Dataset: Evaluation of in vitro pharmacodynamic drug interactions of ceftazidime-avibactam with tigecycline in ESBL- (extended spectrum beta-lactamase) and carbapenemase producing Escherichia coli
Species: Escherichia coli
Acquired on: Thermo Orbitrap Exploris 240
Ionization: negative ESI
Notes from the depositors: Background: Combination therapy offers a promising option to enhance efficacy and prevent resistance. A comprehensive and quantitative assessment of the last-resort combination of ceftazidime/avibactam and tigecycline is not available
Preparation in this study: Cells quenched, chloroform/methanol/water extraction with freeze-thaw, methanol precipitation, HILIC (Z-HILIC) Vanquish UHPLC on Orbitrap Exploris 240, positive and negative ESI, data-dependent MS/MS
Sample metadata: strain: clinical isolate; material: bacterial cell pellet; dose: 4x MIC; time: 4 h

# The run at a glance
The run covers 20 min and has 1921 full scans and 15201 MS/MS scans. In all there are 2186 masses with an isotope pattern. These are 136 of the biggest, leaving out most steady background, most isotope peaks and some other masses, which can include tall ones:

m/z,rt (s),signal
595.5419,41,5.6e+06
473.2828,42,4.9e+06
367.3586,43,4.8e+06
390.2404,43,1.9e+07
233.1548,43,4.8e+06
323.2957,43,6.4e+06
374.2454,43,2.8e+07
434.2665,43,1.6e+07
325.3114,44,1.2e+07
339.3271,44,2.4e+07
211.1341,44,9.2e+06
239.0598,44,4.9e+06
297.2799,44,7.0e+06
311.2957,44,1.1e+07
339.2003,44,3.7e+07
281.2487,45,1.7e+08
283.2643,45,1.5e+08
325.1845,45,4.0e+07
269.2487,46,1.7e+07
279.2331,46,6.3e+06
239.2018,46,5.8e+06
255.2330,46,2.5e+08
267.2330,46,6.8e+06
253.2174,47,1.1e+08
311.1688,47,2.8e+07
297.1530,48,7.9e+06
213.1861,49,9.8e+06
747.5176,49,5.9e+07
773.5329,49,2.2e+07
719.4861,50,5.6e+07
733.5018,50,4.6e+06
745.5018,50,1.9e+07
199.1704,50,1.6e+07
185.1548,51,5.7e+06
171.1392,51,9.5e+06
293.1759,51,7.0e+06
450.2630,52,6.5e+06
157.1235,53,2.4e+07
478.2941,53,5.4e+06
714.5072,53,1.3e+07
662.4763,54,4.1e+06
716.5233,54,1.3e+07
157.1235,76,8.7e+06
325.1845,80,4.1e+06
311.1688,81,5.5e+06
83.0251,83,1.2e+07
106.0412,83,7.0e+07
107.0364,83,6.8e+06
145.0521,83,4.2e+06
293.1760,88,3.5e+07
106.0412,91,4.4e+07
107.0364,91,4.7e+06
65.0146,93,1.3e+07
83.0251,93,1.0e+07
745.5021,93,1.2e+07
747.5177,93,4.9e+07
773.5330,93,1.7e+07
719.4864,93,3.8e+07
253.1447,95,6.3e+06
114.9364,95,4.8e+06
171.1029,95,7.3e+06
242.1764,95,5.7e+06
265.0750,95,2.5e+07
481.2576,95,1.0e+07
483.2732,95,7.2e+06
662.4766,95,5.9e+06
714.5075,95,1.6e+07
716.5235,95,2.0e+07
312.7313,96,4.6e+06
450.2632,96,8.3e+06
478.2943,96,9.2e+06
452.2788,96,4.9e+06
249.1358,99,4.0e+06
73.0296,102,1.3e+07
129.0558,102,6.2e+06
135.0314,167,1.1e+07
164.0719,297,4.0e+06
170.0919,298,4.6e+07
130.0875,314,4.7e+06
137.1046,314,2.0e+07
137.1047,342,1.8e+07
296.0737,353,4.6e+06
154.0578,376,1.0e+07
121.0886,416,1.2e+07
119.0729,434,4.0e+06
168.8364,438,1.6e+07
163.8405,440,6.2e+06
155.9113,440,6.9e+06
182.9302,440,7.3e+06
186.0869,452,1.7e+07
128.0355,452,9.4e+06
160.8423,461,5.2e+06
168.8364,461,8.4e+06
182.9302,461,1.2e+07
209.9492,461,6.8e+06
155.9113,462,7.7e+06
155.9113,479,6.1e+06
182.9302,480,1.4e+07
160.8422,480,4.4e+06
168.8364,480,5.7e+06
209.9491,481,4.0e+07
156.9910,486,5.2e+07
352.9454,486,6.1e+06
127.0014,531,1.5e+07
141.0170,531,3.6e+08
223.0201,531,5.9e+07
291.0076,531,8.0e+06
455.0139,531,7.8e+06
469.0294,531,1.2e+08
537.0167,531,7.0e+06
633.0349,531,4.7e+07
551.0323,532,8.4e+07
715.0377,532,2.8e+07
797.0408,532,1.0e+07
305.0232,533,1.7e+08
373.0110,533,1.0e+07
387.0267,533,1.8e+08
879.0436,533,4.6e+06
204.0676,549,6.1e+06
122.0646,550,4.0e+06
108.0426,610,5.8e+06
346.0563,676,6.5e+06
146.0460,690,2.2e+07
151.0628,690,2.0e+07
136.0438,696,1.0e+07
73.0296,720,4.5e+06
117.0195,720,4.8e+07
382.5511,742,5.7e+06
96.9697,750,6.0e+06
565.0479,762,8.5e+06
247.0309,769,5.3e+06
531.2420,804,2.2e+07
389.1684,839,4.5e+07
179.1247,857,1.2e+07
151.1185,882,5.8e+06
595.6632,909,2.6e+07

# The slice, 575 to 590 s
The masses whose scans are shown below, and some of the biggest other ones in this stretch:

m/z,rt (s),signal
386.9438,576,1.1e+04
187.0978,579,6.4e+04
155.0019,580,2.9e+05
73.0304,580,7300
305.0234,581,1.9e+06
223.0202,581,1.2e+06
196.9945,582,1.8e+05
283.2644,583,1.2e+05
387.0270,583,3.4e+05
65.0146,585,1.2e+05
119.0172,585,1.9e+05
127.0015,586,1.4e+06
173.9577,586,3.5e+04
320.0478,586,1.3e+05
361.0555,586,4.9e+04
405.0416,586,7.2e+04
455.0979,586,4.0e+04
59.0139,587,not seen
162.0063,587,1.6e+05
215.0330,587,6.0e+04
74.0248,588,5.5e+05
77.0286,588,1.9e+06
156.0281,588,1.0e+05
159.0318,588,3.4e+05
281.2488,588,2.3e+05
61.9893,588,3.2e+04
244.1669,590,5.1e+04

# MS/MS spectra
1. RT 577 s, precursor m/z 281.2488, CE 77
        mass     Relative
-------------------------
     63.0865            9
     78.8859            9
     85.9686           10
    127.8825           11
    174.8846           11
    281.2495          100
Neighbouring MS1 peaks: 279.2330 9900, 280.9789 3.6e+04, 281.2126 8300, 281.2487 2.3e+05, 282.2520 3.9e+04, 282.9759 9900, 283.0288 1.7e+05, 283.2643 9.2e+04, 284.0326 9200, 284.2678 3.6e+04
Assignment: Composition C18H33O2-; not identified further.

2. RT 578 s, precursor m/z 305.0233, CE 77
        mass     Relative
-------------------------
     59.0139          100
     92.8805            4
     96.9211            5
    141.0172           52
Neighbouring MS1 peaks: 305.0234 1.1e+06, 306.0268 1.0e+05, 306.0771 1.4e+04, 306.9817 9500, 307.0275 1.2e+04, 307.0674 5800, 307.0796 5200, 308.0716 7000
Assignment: Reads as salt cluster ion (C8H12O8Na3-). A better scan would help confirm this. Confidence 0.95.

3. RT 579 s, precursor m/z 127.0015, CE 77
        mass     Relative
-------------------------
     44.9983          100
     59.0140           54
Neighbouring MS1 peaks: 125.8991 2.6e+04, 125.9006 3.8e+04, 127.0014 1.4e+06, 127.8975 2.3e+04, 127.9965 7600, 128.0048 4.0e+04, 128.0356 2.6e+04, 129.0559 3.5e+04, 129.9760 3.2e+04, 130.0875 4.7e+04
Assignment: Reads as salt cluster ion (C3H4O4Na-). A better scan would help confirm this. Confidence 0.95.

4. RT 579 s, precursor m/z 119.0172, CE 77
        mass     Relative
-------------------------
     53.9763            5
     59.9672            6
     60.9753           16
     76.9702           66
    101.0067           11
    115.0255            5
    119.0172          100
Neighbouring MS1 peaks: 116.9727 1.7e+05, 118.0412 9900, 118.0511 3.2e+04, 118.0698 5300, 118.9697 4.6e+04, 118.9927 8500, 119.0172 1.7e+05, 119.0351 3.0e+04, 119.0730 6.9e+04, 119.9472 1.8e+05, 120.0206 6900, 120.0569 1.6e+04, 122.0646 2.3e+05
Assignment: Tentative composition C4H7O2S-. Confidence 0.51.
Fragment ions:
119.0172: C4H7O2S- precursor
101.0067: C4H5OS- (loss of H2O)
76.9702: CHO2S- (loss of C3H6)
60.9753: CHOS- (loss of C3H6O)

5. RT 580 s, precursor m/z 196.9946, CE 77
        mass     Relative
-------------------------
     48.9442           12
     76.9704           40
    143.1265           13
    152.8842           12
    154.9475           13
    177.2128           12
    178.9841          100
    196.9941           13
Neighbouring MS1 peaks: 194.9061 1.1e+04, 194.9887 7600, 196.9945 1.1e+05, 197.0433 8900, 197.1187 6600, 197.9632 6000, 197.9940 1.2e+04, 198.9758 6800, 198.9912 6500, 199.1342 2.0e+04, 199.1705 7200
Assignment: Likely inorganic or metal-containing ion. Confidence 0.80.

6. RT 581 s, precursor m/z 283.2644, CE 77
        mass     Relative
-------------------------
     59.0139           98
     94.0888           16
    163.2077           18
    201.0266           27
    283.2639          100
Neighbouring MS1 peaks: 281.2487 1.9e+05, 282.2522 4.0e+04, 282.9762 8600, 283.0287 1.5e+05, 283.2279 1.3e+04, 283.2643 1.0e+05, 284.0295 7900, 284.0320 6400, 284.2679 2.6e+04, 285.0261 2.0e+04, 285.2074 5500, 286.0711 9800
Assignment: Likely formula C18H36O2 ([M-H]-, ion C18H35O2-). Confidence 0.78. The spectrum may be mixed.
Fragment ions:
283.2639: C18H35O2- precursor
59.0139: C2H3O2-
Candidates for C18H36O2 [M-H]-, with the chance of each:
Palmityl acetate, CCCCCCCCCCCCCCCCOC(C)=O, p=0.34
something else, p=0.66

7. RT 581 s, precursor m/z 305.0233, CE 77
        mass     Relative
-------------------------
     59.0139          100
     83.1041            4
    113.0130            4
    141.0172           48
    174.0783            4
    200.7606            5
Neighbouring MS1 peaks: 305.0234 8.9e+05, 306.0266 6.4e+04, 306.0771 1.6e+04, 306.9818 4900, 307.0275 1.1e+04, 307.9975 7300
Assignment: Reads as salt cluster ion (C8H12O8Na3-). A better scan would help confirm this. Confidence 0.95.

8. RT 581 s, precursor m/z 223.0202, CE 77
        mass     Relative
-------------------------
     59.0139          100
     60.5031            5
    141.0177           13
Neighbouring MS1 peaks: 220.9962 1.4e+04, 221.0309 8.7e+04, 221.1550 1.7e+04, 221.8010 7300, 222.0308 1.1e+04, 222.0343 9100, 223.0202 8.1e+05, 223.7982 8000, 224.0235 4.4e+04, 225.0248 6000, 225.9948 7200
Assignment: Reads as salt cluster ion (C6H9O6Na2-). Confidence 0.97.

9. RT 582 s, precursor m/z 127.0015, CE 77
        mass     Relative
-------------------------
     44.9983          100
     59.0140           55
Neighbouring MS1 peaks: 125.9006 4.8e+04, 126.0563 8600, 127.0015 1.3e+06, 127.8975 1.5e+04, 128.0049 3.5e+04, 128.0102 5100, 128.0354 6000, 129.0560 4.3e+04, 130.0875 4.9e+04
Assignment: Reads as salt cluster ion (C3H4O4Na-). A better scan would help confirm this. Confidence 0.95.

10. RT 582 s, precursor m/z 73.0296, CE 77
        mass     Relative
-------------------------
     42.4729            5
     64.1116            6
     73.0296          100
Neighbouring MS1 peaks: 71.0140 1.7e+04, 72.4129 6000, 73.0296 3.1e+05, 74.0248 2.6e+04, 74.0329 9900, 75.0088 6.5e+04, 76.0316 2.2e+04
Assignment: Tentative composition C3H5O2-. A better scan would help confirm this.

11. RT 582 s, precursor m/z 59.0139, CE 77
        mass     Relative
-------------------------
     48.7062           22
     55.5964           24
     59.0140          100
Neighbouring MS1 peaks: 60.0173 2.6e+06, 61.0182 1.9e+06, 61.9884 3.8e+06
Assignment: Composition C2H3O2-; not identified further. A better scan would help confirm this.

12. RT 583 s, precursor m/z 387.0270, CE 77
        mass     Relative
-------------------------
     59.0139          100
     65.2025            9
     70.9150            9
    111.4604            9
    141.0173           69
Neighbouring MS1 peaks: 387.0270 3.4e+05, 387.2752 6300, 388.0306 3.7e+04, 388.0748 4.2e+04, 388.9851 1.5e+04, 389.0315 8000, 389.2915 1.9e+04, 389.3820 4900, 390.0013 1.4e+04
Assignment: Reads as salt cluster ion (C10H15O10Na4-). A better scan would help confirm this. Confidence 0.85.

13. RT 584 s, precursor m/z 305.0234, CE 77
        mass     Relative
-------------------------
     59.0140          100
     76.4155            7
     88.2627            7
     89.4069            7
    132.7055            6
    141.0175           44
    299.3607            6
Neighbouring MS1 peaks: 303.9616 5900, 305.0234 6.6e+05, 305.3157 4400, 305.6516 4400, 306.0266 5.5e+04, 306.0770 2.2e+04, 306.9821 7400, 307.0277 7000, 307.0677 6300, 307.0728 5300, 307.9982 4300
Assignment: Reads as salt cluster ion (C8H12O8Na3-). A better scan would help confirm this. Confidence 0.95.

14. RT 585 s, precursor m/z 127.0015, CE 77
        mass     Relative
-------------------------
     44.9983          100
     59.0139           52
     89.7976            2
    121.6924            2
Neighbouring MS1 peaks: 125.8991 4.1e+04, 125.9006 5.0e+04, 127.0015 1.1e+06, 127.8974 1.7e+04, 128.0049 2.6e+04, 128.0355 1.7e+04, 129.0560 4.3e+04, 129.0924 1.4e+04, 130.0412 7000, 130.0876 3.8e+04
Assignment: Reads as salt cluster ion (C3H4O4Na-). Confidence 0.97.

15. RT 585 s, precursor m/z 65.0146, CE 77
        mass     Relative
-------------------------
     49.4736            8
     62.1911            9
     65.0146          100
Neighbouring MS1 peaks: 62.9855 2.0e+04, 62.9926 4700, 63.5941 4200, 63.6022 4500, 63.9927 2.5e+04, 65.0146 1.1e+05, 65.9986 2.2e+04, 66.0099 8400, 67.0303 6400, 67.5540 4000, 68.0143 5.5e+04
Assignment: Tentative composition C3HN2-. A better scan would help confirm this.

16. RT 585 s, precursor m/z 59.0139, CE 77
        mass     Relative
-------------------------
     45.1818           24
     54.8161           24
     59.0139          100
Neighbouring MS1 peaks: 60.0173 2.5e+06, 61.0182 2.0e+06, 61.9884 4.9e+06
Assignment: Composition C2H3O2-; not identified further. A better scan would help confirm this.

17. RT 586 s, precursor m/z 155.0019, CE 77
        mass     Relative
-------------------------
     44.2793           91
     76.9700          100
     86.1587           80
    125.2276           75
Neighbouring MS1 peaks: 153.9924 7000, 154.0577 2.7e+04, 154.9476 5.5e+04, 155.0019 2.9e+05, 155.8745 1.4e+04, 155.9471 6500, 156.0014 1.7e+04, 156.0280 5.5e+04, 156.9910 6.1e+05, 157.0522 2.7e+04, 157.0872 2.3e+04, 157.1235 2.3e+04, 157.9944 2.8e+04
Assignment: Tentative composition C3H7O5S-. A better scan would help confirm this.

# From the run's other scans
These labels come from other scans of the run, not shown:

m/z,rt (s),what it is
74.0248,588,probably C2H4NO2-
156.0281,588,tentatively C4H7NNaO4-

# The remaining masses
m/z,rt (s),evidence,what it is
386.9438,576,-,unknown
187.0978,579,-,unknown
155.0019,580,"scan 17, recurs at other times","tentatively C3H7O5S- (perhaps background, or a peak's tail)"
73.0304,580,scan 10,tentatively C3H5O2-
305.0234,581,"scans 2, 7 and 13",probably a salt cluster ion
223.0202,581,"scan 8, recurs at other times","probably a salt cluster ion (perhaps background, or a peak's tail)"
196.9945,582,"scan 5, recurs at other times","probably an inorganic or metal-containing ion (perhaps background, or a peak's tail)"
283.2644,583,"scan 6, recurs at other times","probably C18H36O2 [M-H]- (the spectrum may be mixed) (perhaps background, or a peak's tail)"
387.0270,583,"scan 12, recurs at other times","probably a salt cluster ion (perhaps background, or a peak's tail)"
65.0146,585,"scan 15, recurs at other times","tentatively C3HN2- (perhaps background, or a peak's tail)"
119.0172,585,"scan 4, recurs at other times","tentatively C4H7O2S- (perhaps background, or a peak's tail)"
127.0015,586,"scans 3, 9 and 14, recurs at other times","probably a salt cluster ion (perhaps background, or a peak's tail)"
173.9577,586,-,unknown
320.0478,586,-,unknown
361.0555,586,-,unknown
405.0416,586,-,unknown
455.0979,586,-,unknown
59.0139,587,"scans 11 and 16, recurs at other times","probably C2H3O2- (not in the survey scan, so doubtful) (perhaps background, or a peak's tail)"
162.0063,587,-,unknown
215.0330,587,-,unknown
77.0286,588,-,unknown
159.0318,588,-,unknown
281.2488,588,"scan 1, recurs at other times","probably C18H33O2- (perhaps background, or a peak's tail)"
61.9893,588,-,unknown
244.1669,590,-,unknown